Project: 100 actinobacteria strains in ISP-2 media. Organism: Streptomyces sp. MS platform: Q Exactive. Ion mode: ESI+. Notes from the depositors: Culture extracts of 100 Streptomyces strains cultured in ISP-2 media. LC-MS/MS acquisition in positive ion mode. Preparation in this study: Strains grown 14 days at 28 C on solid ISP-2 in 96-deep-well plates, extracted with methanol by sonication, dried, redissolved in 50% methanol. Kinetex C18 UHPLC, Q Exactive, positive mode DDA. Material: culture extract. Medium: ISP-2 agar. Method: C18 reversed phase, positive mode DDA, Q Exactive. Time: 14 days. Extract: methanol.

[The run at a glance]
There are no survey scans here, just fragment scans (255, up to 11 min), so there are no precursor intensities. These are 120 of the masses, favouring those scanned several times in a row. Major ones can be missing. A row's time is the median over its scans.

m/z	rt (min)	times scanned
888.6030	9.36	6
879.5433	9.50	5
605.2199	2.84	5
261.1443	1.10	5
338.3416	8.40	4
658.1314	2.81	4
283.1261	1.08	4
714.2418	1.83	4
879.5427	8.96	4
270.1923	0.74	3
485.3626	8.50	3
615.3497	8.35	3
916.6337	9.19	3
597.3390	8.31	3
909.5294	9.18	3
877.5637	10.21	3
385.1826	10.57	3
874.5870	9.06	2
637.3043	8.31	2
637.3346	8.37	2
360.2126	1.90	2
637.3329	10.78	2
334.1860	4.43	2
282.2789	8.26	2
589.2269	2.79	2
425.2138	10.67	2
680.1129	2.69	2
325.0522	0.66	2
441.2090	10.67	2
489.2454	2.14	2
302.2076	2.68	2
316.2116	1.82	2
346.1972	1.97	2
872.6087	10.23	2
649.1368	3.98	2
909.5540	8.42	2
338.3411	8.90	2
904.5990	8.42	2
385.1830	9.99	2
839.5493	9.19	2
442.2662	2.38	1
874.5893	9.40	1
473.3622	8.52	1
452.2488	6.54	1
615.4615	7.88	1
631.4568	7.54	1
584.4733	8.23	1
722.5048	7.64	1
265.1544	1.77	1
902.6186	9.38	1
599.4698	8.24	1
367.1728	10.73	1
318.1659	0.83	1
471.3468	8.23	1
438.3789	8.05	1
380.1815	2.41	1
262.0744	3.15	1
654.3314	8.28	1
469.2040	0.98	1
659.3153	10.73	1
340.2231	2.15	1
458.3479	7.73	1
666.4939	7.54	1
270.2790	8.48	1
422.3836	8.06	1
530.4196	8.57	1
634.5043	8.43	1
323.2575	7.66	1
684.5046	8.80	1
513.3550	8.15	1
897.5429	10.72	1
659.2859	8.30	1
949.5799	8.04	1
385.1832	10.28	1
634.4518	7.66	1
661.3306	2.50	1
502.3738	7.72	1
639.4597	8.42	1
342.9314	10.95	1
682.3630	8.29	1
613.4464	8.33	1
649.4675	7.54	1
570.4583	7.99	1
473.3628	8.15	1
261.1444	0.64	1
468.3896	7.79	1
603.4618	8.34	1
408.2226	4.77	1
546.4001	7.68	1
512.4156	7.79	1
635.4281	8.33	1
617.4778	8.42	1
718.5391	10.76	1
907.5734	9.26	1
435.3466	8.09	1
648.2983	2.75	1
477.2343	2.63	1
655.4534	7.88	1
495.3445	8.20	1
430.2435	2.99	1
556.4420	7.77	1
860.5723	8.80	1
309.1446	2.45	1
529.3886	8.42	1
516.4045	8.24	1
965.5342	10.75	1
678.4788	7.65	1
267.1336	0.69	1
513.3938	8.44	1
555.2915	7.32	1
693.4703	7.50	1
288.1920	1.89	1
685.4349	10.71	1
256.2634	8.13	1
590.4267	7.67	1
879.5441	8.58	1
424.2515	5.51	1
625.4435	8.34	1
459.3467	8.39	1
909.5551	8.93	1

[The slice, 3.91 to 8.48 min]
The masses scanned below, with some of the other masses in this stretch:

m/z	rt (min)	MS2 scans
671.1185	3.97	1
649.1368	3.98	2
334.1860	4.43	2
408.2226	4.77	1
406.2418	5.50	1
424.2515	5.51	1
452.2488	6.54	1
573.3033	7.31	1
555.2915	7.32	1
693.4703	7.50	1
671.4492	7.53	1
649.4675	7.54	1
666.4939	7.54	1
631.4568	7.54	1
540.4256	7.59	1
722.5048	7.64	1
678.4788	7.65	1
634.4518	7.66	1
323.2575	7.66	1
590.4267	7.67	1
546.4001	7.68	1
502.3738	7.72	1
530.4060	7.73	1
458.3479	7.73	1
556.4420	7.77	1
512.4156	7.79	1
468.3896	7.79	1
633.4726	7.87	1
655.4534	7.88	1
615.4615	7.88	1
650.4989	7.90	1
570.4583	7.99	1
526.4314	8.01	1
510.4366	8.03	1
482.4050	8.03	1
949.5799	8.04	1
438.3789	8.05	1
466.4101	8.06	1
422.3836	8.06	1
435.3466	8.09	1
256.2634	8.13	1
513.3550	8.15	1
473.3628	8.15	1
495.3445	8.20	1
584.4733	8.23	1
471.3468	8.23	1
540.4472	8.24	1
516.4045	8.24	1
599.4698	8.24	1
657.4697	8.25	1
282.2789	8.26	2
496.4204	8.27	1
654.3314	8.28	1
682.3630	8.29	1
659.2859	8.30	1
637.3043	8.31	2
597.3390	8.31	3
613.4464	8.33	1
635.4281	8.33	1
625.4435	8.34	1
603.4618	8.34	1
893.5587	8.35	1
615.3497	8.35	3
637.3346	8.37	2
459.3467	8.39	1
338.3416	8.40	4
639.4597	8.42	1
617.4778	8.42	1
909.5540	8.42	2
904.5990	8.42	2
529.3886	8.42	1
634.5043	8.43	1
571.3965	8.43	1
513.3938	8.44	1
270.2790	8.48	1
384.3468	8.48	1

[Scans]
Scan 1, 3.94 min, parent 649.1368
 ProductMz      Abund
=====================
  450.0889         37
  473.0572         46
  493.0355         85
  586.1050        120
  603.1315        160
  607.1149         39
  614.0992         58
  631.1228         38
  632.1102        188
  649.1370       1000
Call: Level 4: C30H17FN10O7 | [M+H]+.
Peak assignments:
  m/z 649.1370 C30H18FN10O7+ (precursor)
  m/z 632.1102 C30H15FN9O7+ loss of NH3
  m/z 631.1228 C30H16FN10O6+ loss of H2O
  m/z 607.1149 C29H16FN8O7+ loss of CH2N2
  m/z 603.1315 C29H16FN10O5+ loss of CH2O2

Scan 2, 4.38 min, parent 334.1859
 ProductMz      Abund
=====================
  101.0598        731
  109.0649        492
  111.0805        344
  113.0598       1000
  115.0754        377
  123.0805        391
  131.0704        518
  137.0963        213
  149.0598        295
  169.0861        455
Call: C15H28NO7+; most likely C15H24O7 as [M+NH4]+. No structure assigned.
Peak assignments:
  m/z 169.0861 C9H13O3+ loss of C6H15NO4
  m/z 149.0598 C9H9O2+
  m/z 137.0963 C9H13O+ loss of C6H15NO6
  m/z 131.0704 C6H11O3+
  m/z 115.0754 C6H11O2+
  m/z 113.0598 C6H9O2+
  m/z 111.0805 C7H11O+
  m/z 109.0649 C7H9O+
  m/z 101.0598 C5H9O2+

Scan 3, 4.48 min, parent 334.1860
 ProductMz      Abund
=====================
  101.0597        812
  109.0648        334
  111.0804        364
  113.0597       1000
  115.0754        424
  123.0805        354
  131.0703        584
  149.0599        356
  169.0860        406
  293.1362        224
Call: C15H28NO7+; most likely C15H24O7 as [M+NH4]+. No structure assigned.
Peak assignments:
  m/z 169.0860 C9H13O3+ loss of C6H15NO4
  m/z 149.0599 C9H9O2+
  m/z 131.0703 C6H11O3+
  m/z 115.0754 C6H11O2+
  m/z 113.0597 C6H9O2+
  m/z 111.0804 C7H11O+
  m/z 109.0648 C7H9O+
  m/z 101.0597 C5H9O2+

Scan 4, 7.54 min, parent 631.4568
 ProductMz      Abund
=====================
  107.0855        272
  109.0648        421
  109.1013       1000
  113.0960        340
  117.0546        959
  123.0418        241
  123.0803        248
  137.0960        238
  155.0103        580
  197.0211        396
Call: Ion formula probably C38H63O7+.
Peak assignments:
  m/z 137.0960 C9H13O+
  m/z 117.0546 C5H9O3+
  m/z 113.0960 C7H13O+
  m/z 109.1013 C8H13+
  m/z 109.0648 C7H9O+
  m/z 107.0855 C8H11+

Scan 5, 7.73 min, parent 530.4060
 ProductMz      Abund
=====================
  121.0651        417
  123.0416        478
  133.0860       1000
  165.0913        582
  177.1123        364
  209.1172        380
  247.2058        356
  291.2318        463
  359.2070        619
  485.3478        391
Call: Losses from the precursor: C2H7N to 485.3478. Ranked ion formulas (unconfirmed): C29H56NO7+ 0.53. Under C29H56NO7+: peaks explained: 485.3478 C27H49O7+, 359.2070 C18H31O7+, 291.2318 C19H31O2+, 247.2058 C17H27O+, 209.1172 C12H17O3+, 165.0913 C10H13O2+, 121.0651 C8H9O+.

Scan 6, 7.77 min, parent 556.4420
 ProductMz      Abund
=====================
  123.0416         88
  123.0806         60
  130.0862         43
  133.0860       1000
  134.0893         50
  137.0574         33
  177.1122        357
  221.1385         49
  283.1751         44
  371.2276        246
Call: Tentatively Octaethylene glycol monododecyl ether, CCCCCCCCCCCCOCCOCCOCCOCCOCCOCCOCCOCCO or a related isomer (C28H58O9, [M+NH4]+). Likely class: Organooxygen compounds.
Peak assignments:
  m/z 371.2276 C16H35O9+ loss of C12H27N
  m/z 283.1751 C12H27O7+
  m/z 221.1385 C10H21O5+
  m/z 177.1122 C8H17O4+
  m/z 133.0860 C6H13O3+

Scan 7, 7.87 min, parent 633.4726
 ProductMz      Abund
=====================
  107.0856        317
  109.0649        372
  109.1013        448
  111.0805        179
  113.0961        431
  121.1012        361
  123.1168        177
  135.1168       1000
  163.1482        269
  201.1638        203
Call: Ion formula probably C38H65O7+. This ion alone may not settle the call.
Peak assignments:
  m/z 201.1638 C15H21+
  m/z 163.1482 C12H19+
  m/z 135.1168 C10H15+
  m/z 123.1168 C9H15+
  m/z 121.1012 C9H13+
  m/z 113.0961 C7H13O+
  m/z 111.0805 C7H11O+
  m/z 109.1013 C8H13+
  m/z 109.0649 C7H9O+
  m/z 107.0856 C8H11+

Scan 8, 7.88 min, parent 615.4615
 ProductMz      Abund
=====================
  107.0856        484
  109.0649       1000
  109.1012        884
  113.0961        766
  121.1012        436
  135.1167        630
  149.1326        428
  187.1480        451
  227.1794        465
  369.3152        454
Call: Ion formula probably C38H63O6+.
Peak assignments:
  m/z 369.3152 C26H41O+
  m/z 227.1794 C17H23+
  m/z 187.1480 C14H19+
  m/z 149.1326 C11H17+
  m/z 135.1167 C10H15+
  m/z 121.1012 C9H13+
  m/z 113.0961 C7H13O+
  m/z 109.1012 C8H13+
  m/z 109.0649 C7H9O+
  m/z 107.0856 C8H11+

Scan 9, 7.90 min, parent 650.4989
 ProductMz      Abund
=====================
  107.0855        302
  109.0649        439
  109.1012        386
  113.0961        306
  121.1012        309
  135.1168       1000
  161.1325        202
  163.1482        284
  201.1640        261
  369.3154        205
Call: Ion formula probably C38H68NO7+.
Peak assignments:
  m/z 369.3154 C26H41O+
  m/z 201.1640 C15H21+
  m/z 163.1482 C12H19+
  m/z 161.1325 C12H17+
  m/z 135.1168 C10H15+
  m/z 121.1012 C9H13+
  m/z 113.0961 C7H13O+
  m/z 109.1012 C8H13+
  m/z 109.0649 C7H9O+
  m/z 107.0855 C8H11+

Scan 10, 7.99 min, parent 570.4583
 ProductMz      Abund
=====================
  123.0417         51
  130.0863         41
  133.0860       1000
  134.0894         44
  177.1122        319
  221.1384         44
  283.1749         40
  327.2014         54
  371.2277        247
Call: C29H64NO9+; most likely C29H60O9 as [M+NH4]+. No structure assigned. Likely class: Organooxygen compounds.
Peak assignments:
  m/z 371.2277 C16H35O9+ loss of C13H29N
  m/z 327.2014 C14H31O8+
  m/z 221.1384 C10H21O5+
  m/z 177.1122 C8H17O4+
  m/z 133.0860 C6H13O3+
Candidates for C29H60O9 [M+NH4]+, with the chance of each:
  0.27 CCCCCCCCCCCC(C)OCCOCCOCCOCCOCCOCCOCCOCCO
  0.18 CCCCCCCCCCCCCOCCOCCOCCOCCOCCOCCOCCOCCO
  0.55 other

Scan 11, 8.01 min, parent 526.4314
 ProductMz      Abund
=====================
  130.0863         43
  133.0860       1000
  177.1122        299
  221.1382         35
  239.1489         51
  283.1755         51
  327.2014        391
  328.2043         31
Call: C27H60NO8+; most likely C27H56O8 as [M+NH4]+. No structure assigned. Likely class: Organooxygen compounds.
Peak assignments:
  m/z 327.2014 C14H31O8+ loss of C13H29N
  m/z 283.1755 C12H27O7+
  m/z 239.1489 C10H23O6+
Candidates for C27H56O8 [M+NH4]+, with the chance of each:
  0.17 CCCCCCCCCCCCCOCCOCCOCCOCCOCCOCCOCCO
  0.09 CCCCCCCCCCCC(C)OCCOCCOCCOCCOCCOCCOCCO (in silico)
  0.74 other

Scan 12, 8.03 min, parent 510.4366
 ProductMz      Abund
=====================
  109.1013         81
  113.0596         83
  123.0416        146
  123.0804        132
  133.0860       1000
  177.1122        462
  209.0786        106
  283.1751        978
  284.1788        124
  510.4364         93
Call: C27H60NO7+; most likely C27H56O7 as [M+NH4]+. No structure assigned.
Peak assignments:
  m/z 510.4364 C27H60NO7+ (precursor)
  m/z 283.1751 C12H27O7+
  m/z 113.0596 C6H9O2+
  m/z 109.1013 C8H13+
Candidates for C27H56O7 [M+NH4]+, with the chance of each:
  0.33 CCCCCCCCCCCCCCCOCCOCCOCCOCCOCCOCCO
  0.06 CCCCCCCCCCCCCC(C)OCCOCCOCCOCCOCCOCCO (in silico)
  0.61 other

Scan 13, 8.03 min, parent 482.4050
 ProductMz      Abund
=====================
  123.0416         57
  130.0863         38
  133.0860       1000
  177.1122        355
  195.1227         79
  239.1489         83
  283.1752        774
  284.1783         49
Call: C25H56NO7+; most likely C25H52O7 as [M+NH4]+. No structure assigned.
Peak assignments:
  m/z 283.1752 C12H27O7+ loss of C13H29N
  m/z 239.1489 C10H23O6+
  m/z 195.1227 C8H19O5+
Candidates for C25H52O7 [M+NH4]+, with the chance of each:
  0.24 CCCCCCCCCCCCCOCCOCCOCCOCCOCCOCCO
  0.08 CCCCCCCCCCCC(C)OCCOCCOCCOCCOCCOCCO (in silico)
  0.68 other

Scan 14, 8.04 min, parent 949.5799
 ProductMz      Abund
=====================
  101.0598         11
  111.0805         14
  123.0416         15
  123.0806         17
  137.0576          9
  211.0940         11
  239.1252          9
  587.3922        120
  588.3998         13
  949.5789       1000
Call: Low-mass fragments fit 111.0805 C7H11O+, 101.0598 C5H9O2+.

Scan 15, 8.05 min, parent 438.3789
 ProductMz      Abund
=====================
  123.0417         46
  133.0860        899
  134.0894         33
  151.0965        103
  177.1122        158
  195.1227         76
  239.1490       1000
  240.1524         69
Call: C23H52NO6+; most likely C23H48O6 as [M+NH4]+. No structure assigned. Likely class: Organooxygen compounds.
Peak assignments:
  m/z 239.1490 C10H23O6+ loss of C13H29N
  m/z 195.1227 C8H19O5+
  m/z 151.0965 C6H15O4+
Candidates for C23H48O6 [M+NH4]+, with the chance of each:
  0.13 2-[2-[2-[2-(2-tridecoxyethoxy)ethoxy]ethoxy]ethoxy]ethanol, CCCCCCCCCCCCCOCCOCCOCCOCCOCCO
  0.12 CCCCCCCCCCCC(C)OCCOCCOCCOCCOCCO (in silico)
  0.75 other

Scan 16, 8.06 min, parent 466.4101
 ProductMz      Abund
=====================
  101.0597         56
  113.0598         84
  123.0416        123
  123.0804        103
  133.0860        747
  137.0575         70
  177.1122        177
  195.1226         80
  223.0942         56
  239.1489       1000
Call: Ion formula probably C25H56NO6+.
Peak assignments:
  m/z 239.1489 C10H23O6+
  m/z 195.1226 C8H19O5+
  m/z 113.0598 C6H9O2+
  m/z 101.0597 C5H9O2+
Candidates for C25H52O6 [M+NH4]+, with the chance of each:
  0.22 CCCCCCCCCCCCCCCOCCOCCOCCOCCOCCO
  0.03 CCCCCCCCCCCCCC(C)OCCOCCOCCOCCOCCO (in silico)
  0.75 other

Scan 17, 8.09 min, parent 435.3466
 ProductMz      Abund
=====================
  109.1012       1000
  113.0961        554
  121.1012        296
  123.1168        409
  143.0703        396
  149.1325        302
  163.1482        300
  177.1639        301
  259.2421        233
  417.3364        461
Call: The ion is C27H47O4+.
Peak assignments:
  m/z 417.3364 C27H45O3+ loss of H2O
  m/z 259.2421 C19H31+ loss of C8H16O4
  m/z 177.1639 C13H21+
  m/z 163.1482 C12H19+
  m/z 149.1325 C11H17+
  m/z 143.0703 C7H11O3+
  m/z 123.1168 C9H15+
  m/z 121.1012 C9H13+
  m/z 113.0961 C7H13O+
  m/z 109.1012 C8H13+

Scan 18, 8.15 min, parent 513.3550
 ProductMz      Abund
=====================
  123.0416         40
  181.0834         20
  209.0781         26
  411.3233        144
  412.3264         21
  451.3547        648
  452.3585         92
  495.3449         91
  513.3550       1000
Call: Ion formula probably C30H50NaO5+.
Peak assignments:
  m/z 513.3550 C30H50NaO5+ (precursor)
  m/z 495.3449 C30H48NaO4+ loss of H2O
  m/z 451.3547 C29H48NaO2+ loss of CH2O3
  m/z 411.3233 C26H44NaO2+ loss of C4H6O3
  m/z 123.0416 C5H8NaO2+

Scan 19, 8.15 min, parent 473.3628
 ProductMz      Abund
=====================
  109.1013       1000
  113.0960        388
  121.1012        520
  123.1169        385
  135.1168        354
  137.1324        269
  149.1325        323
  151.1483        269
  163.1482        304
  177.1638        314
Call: The ion is C30H49O4+.
Peak assignments:
  m/z 177.1638 C13H21+
  m/z 163.1482 C12H19+
  m/z 151.1483 C11H19+
  m/z 149.1325 C11H17+
  m/z 137.1324 C10H17+
  m/z 135.1168 C10H15+
  m/z 123.1169 C9H15+
  m/z 121.1012 C9H13+
  m/z 113.0960 C7H13O+
  m/z 109.1013 C8H13+

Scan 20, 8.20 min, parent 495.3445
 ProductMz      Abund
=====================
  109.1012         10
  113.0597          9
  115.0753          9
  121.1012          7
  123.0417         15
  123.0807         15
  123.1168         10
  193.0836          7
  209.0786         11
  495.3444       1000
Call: Ion formula probably C30H48NaO4+.
Peak assignments:
  m/z 495.3444 C30H48NaO4+ (precursor)
  m/z 209.0786 C9H14NaO4+
  m/z 193.0836 C9H14NaO3+
  m/z 123.1168 C9H15+
  m/z 123.0417 C5H8NaO2+
  m/z 121.1012 C9H13+
  m/z 115.0753 C6H11O2+
  m/z 113.0597 C6H9O2+
  m/z 109.1012 C8H13+
Candidates for C30H48O4 [M+Na]+, with the chance of each:
  0.13 Lucidumol A, CC(CCC(O)C(C)(C)O)C1CCC2(C)C3=C(CCC12C)C1(C)CCC(=O)C(C)(C)C1CC3=O
  0.06 Sodwanone H, CC1=C(CCC2C(C)CCC3OC(C)(C)C(=O)CCC32C)C2(C)CCC(O)C(C)(C)C2CC1=O
  0.81 other

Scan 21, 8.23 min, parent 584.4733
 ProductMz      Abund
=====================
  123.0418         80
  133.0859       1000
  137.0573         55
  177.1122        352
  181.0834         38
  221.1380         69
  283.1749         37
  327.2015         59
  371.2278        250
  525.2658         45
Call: Ion formula probably C30H66NO9+. Likely class: Organooxygen compounds.
Peak assignments:
  m/z 371.2278 C16H35O9+
  m/z 327.2015 C14H31O8+
  m/z 221.1380 C10H21O5+
  m/z 177.1122 C8H17O4+
  m/z 133.0859 C6H13O3+
Candidates for C30H62O9 [M+NH4]+, with the chance of each:
  0.47 CCCCCCCCCCCCCCOCCOCCOCCOCCOCCOCCOCCOCCO
  0.53 other

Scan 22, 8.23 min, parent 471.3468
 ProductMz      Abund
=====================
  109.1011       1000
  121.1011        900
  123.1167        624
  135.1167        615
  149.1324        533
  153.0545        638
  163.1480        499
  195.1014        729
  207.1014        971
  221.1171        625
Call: C30H47O4+; most likely C30H46O4 as [M+H]+. No structure assigned.
Peak assignments:
  m/z 221.1171 C13H17O3+
  m/z 207.1014 C12H15O3+
  m/z 195.1014 C11H15O3+
  m/z 163.1480 C12H19+
  m/z 153.0545 C8H9O3+
  m/z 149.1324 C11H17+
  m/z 135.1167 C10H15+
  m/z 123.1167 C9H15+
  m/z 121.1011 C9H13+
  m/z 109.1011 C8H13+

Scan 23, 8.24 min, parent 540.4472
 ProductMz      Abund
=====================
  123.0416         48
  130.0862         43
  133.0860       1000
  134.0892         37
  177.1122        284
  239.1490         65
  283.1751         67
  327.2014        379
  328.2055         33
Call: Tentatively CCCCCCCCCCCCCCOCCOCCOCCOCCOCCOCCOCCO or a related isomer (C28H58O8, [M+NH4]+). Likely class: Organooxygen compounds.
Peak assignments:
  m/z 327.2014 C14H31O8+
  m/z 283.1751 C12H27O7+
  m/z 239.1490 C10H23O6+

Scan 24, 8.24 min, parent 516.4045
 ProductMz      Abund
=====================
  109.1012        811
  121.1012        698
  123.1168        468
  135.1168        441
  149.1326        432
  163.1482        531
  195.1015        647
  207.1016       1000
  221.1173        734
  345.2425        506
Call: Ion formula probably C32H54NO4+.
Peak assignments:
  m/z 345.2425 C22H33O3+ loss of C10H21NO
  m/z 221.1173 C13H17O3+
  m/z 207.1016 C12H15O3+
  m/z 195.1015 C11H15O3+
  m/z 163.1482 C12H19+
  m/z 149.1326 C11H17+
  m/z 135.1168 C10H15+
  m/z 123.1168 C9H15+
  m/z 121.1012 C9H13+
  m/z 109.1012 C8H13+

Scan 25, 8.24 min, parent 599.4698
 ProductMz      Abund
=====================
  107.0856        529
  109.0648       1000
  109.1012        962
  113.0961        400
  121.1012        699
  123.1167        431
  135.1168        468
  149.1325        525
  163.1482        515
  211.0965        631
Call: Low-mass fragments fit 163.1482 C12H19+, 149.1325 C11H17+, 135.1168 C10H15+, 123.1167 C9H15+, 121.1012 C9H13+, 109.1012 C8H13+, 109.0648 C7H9O+, 107.0856 C8H11+. Ranked ion formulas (unconfirmed): C38H63O5+ 0.20; C35H67O5S+ 0.10. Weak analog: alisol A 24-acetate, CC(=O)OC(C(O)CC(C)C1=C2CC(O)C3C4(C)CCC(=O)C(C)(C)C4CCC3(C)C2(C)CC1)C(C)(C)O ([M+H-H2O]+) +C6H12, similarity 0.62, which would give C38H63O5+.

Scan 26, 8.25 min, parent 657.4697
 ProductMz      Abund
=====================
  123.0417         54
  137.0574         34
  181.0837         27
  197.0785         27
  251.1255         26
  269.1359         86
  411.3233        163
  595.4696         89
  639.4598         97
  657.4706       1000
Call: Ion formula probably C38H66NaO7+.
Peak assignments:
  m/z 657.4706 C38H66NaO7+ (precursor)
  m/z 639.4598 C38H64NaO6+ loss of H2O
  m/z 595.4696 C37H64NaO4+ loss of CH2O3
  m/z 411.3233 C26H44NaO2+
  m/z 269.1359 C12H22NaO5+
  m/z 251.1255 C12H20NaO4+
  m/z 197.0785 C8H14NaO4+
  m/z 181.0837 C8H14NaO3+
  m/z 137.0574 C6H10NaO2+
  m/z 123.0417 C5H8NaO2+

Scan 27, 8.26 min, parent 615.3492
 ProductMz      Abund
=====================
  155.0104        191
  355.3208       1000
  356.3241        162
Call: Tentatively the lipid LPI 19:0 (C28H55O12P, [M+H]+).
Peak assignments:
  m/z 355.3208 C22H43O3+
  m/z 155.0104 C3H8O5P+

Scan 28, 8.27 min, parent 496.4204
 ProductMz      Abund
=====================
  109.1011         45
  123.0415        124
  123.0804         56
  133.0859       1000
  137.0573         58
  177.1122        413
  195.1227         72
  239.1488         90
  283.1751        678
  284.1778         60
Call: C26H58NO7+; most likely C26H54O7 as [M+NH4]+. No structure assigned. Likely class: Organooxygen compounds.
Peak assignments:
  m/z 283.1751 C12H27O7+
  m/z 239.1488 C10H23O6+
  m/z 195.1227 C8H19O5+
  m/z 109.1011 C8H13+
Candidates for C26H54O7 [M+NH4]+, with the chance of each:
  0.43 3,6,9,12,15,18-Hexaoxadotriacontan-1-ol, CCCCCCCCCCCCCCOCCOCCOCCOCCOCCOCCO
  0.07 CCCCCCCCCCCCC(C)OCCOCCOCCOCCOCCOCCO (in silico)
  0.50 other

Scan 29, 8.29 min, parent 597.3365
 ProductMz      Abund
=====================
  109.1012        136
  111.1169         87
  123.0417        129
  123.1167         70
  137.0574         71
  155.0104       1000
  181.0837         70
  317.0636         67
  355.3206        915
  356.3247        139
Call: Ion formula probably C28H54O11P+. This ion alone may not settle the call.
Peak assignments:
  m/z 355.3206 C22H43O3+
  m/z 317.0636 C9H18O10P+
  m/z 155.0104 C3H8O5P+
  m/z 123.1167 C9H15+
  m/z 111.1169 C8H15+
  m/z 109.1012 C8H13+

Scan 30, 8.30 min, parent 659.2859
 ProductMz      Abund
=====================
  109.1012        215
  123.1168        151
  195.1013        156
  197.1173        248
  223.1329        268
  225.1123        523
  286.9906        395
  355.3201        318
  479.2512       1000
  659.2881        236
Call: Low-mass fragments fit 123.1168 C9H15+, 109.1012 C8H13+.

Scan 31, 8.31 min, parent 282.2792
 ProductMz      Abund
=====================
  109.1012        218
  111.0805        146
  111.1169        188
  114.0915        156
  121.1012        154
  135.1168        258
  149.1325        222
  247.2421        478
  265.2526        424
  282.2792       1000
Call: Tentatively the lipid FA 18:1 amide (C18H35NO, [M+H]+).
Peak assignments:
  m/z 282.2792 C18H36NO+ (precursor)
  m/z 265.2526 C18H33O+ loss of NH3
  m/z 247.2421 C18H31+ loss of H2O + NH3
  m/z 149.1325 C11H17+
  m/z 135.1168 C10H15+
  m/z 121.1012 C9H13+
  m/z 114.0915 C6H12NO+ loss of C12H24
  m/z 111.1169 C8H15+ loss of C10H21NO
  m/z 111.0805 C7H11O+ loss of C11H25N
  m/z 109.1012 C8H13+ loss of C10H23NO

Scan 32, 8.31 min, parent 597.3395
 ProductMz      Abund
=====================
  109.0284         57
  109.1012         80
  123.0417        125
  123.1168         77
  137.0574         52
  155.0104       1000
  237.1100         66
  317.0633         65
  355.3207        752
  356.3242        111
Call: Tentatively the lipid LPI 19:0 (C28H55O12P, [M+H-H2O]+). This ion alone may not settle the call.
Peak assignments:
  m/z 355.3207 C22H43O3+
  m/z 317.0633 C9H18O10P+
  m/z 155.0104 C3H8O5P+
  m/z 123.1168 C9H15+
  m/z 109.1012 C8H13+
  m/z 109.0284 C6H5O2+

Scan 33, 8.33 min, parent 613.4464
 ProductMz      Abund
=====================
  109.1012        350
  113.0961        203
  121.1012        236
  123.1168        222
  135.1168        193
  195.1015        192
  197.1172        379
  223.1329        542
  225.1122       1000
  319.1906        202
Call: Ion formula probably C38H61O6+.
Peak assignments:
  m/z 319.1906 C19H27O4+
  m/z 225.1122 C12H17O4+
  m/z 223.1329 C13H19O3+
  m/z 197.1172 C11H17O3+
  m/z 195.1015 C11H15O3+
  m/z 135.1168 C10H15+
  m/z 123.1168 C9H15+
  m/z 121.1012 C9H13+
  m/z 113.0961 C7H13O+
  m/z 109.1012 C8H13+

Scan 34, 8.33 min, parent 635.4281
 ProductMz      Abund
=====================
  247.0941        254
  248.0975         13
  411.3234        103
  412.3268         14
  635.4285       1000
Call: Ion formula probably C38H60NaO6+.
Peak assignments:
  m/z 635.4285 C38H60NaO6+ (precursor)
  m/z 411.3234 C26H44NaO2+
  m/z 247.0941 C12H16NaO4+

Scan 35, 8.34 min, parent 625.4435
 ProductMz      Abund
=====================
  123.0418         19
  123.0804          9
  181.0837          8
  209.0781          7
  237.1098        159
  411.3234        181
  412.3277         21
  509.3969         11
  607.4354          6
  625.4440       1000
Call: Ion formula probably C37H62NaO6+.
Peak assignments:
  m/z 625.4440 C37H62NaO6+ (precursor)
  m/z 411.3234 C26H44NaO2+
  m/z 237.1098 C11H18NaO4+
  m/z 181.0837 C8H14NaO3+
  m/z 123.0418 C5H8NaO2+

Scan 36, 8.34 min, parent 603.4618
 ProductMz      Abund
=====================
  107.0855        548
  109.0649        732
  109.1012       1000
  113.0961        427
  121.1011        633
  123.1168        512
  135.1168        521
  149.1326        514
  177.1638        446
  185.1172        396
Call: Ion formula probably C37H63O6+.
Peak assignments:
  m/z 185.1172 C10H17O3+
  m/z 177.1638 C13H21+
  m/z 149.1326 C11H17+
  m/z 135.1168 C10H15+
  m/z 123.1168 C9H15+
  m/z 121.1011 C9H13+
  m/z 113.0961 C7H13O+
  m/z 109.1012 C8H13+
  m/z 109.0649 C7H9O+
  m/z 107.0855 C8H11+

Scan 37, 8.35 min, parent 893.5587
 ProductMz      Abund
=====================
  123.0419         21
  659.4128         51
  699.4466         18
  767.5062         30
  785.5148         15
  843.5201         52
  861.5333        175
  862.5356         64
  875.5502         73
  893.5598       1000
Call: C47H82NaO14+; most likely C47H82O14 as [M+Na]+. No structure assigned.
Peak assignments:
  m/z 893.5598 C47H82NaO14+ (precursor)
  m/z 875.5502 C47H80NaO13+ loss of H2O
  m/z 861.5333 C46H78NaO13+ loss of CH4O
  m/z 785.5148 C44H74NaO10+ loss of C3H8O4
  m/z 699.4466 C39H64NaO9+ loss of C8H18O5
  m/z 659.4128 C36H60NaO9+
  m/z 123.0419 C5H8NaO2+

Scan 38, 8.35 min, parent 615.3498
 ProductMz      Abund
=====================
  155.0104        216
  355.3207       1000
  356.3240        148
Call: Tentatively the lipid LPI 19:0 (C28H55O12P, [M+H]+).
Peak assignments:
  m/z 355.3207 C22H43O3+
  m/z 155.0104 C3H8O5P+

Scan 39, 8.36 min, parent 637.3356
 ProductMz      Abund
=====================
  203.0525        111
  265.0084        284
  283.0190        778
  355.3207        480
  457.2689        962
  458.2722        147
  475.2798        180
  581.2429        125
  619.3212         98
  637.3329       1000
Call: C28H55NaO12P+; most likely C28H55O12P as [M+Na]+. No structure assigned. Likely class: Glycerophospholipids.
Peak assignments:
  m/z 637.3329 C28H55NaO12P+ (precursor)
  m/z 619.3212 C28H53NaO11P+ loss of H2O
  m/z 475.2798 C22H45NaO7P+ loss of C6H10O5
  m/z 457.2689 C22H43NaO6P+ loss of C6H12O6
  m/z 355.3207 C22H43O3+
  m/z 283.0190 C6H13NaO9P+
  m/z 265.0084 C6H11NaO8P+
  m/z 203.0525 C6H12NaO6+

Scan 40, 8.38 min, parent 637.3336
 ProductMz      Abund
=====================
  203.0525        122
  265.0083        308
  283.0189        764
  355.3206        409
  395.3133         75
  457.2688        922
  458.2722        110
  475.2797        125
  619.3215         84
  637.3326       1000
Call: C28H55NaO12P+; most likely C28H55O12P as [M+Na]+. No structure assigned. Likely class: Glycerophospholipids.
Peak assignments:
  m/z 637.3326 C28H55NaO12P+ (precursor)
  m/z 619.3215 C28H53NaO11P+ loss of H2O
  m/z 475.2797 C22H45NaO7P+ loss of C6H10O5
  m/z 457.2688 C22H43NaO6P+ loss of C6H12O6
  m/z 395.3133 C22H44NaO4+
  m/z 355.3206 C22H43O3+
  m/z 283.0189 C6H13NaO9P+
  m/z 265.0083 C6H11NaO8P+
  m/z 203.0525 C6H12NaO6+

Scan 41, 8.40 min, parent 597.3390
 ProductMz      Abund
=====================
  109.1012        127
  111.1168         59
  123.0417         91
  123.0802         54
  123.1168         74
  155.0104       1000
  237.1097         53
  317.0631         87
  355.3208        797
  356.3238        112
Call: The ion is C28H54O11P+. This ion alone may not settle the call.
Peak assignments:
  m/z 355.3208 C22H43O3+
  m/z 317.0631 C9H18O10P+
  m/z 155.0104 C3H8O5P+
  m/z 123.1168 C9H15+
  m/z 111.1168 C8H15+
  m/z 109.1012 C8H13+

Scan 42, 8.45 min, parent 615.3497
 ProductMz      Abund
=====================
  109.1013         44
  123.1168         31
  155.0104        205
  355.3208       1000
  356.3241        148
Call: Tentatively the lipid LPI 19:0 (C28H55O12P, [M+H]+).
Peak assignments:
  m/z 355.3208 C22H43O3+
  m/z 155.0104 C3H8O5P+
  m/z 109.1013 C8H13+

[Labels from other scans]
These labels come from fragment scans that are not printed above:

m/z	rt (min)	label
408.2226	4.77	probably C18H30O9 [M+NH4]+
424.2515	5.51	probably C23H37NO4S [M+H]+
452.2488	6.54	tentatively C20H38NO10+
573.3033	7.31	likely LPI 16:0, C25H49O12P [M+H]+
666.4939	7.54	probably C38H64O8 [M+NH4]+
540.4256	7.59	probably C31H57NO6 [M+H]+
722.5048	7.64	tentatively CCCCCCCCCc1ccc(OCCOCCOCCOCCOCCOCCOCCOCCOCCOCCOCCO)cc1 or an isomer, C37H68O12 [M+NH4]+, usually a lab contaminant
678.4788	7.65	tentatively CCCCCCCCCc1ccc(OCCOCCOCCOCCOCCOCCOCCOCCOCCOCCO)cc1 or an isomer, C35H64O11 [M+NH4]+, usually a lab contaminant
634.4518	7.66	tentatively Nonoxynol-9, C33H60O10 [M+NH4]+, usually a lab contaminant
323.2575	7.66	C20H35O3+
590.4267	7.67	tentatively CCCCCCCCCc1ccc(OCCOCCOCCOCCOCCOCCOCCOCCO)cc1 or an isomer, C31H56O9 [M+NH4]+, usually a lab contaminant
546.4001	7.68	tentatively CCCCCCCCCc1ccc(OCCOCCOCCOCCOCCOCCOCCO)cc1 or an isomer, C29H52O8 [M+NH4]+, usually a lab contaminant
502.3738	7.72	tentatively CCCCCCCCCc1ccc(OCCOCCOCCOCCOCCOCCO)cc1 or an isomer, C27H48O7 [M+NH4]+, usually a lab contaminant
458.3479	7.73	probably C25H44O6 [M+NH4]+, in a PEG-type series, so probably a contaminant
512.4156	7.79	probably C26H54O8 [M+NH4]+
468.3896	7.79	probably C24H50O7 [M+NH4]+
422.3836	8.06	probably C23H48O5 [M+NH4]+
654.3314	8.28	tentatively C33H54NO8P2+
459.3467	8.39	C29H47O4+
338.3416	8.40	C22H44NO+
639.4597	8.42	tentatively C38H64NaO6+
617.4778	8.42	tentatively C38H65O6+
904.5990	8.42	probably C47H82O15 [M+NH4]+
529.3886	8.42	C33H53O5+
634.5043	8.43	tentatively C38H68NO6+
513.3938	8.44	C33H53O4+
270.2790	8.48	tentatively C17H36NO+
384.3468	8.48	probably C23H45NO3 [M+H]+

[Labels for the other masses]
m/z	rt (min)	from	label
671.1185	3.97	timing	probably [M+Na]+ of the molecule that gives 649.1368 (C30H17FN10O7)
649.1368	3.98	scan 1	probably C30H17FN10O7 [M+H]+
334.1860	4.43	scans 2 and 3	probably C15H24O7 [M+NH4]+
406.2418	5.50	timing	probably [M+H-H2O]+ of the molecule that gives 424.2515 (C23H37NO4S)
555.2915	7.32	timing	probably [M+H-H2O]+ of the molecule that gives 573.3033 (likely LPI 16:0)
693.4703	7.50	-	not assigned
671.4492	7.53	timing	probably [M+Na]+ of the molecule that gives 666.4939 (C38H64O8)
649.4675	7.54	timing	probably [M+H]+ of the molecule that gives 666.4939 (C38H64O8)
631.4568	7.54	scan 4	tentatively C38H63O7+
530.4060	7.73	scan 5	not assigned
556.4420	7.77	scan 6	tentatively Octaethylene glycol monododecyl ether or an isomer, C28H58O9 [M+NH4]+, usually a lab contaminant
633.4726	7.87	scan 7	tentatively C38H65O7+
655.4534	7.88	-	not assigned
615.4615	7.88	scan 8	tentatively C38H63O6+
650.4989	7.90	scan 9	tentatively C38H68NO7+
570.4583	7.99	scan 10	probably C29H60O9 [M+NH4]+
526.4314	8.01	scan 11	probably C27H56O8 [M+NH4]+
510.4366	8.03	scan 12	probably C27H56O7 [M+NH4]+
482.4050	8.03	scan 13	probably C25H52O7 [M+NH4]+
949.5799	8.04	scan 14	not assigned
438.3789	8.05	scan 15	probably C23H48O6 [M+NH4]+
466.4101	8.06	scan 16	tentatively C25H56NO6+
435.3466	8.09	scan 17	C27H47O4+
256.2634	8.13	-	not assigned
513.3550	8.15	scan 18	tentatively C30H50NaO5+
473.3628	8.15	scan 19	C30H49O4+
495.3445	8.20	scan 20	tentatively C30H48NaO4+
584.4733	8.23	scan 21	tentatively C30H66NO9+
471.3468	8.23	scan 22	probably C30H46O4 [M+H]+
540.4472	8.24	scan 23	tentatively CCCCCCCCCCCCCCOCCOCCOCCOCCOCCOCCOCCO or an isomer, C28H58O8 [M+NH4]+, usually a lab contaminant
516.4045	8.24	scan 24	tentatively C32H54NO4+
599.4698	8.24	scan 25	not assigned
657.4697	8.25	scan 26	tentatively C38H66NaO7+
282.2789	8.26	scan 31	tentatively FA 18:1 amide, C18H35NO [M+H]+, usually a lab contaminant
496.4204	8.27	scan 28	probably C26H54O7 [M+NH4]+
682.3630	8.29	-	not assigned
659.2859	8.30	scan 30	not assigned
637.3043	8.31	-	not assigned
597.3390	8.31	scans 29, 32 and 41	tentatively LPI 19:0, C28H55O12P [M+H-H2O]+
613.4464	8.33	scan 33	tentatively C38H61O6+
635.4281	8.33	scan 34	tentatively C38H60NaO6+
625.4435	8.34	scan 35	tentatively C37H62NaO6+
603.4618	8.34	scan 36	tentatively C37H63O6+
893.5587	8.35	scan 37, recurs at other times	probably C47H82O14 [M+Na]+ (perhaps background, or a peak's tail)
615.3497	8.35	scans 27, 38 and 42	tentatively LPI 19:0, C28H55O12P [M+H]+
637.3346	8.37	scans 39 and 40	probably C28H55O12P [M+Na]+
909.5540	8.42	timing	probably [M+Na]+ of the molecule that gives 904.5990 (C47H82O15)
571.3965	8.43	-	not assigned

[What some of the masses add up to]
- At 3.98 min, 2 masses probably come from one molecule, C30H17FN10O7: 649.1368 [M+H]+ and 671.1185 [M+Na]+.
- At 5.51 min, 2 masses probably come from one molecule, C23H37NO4S: 424.2515 [M+H]+ and 406.2418 [M+H-H2O]+.
- At 7.31 min, 2 masses probably come from one molecule, likely LPI 16:0 (C25H49O12P): 573.3033 [M+H]+ and 555.2915 [M+H-H2O]+.
- At 7.54 min, 3 masses probably come from one molecule, C38H64O8: 666.4939 [M+NH4]+, 649.4675 [M+H]+ and 671.4492 [M+Na]+.
- At 8.42 min, 2 masses probably come from one molecule, C47H82O15: 904.5990 [M+NH4]+ and 909.5540 [M+Na]+.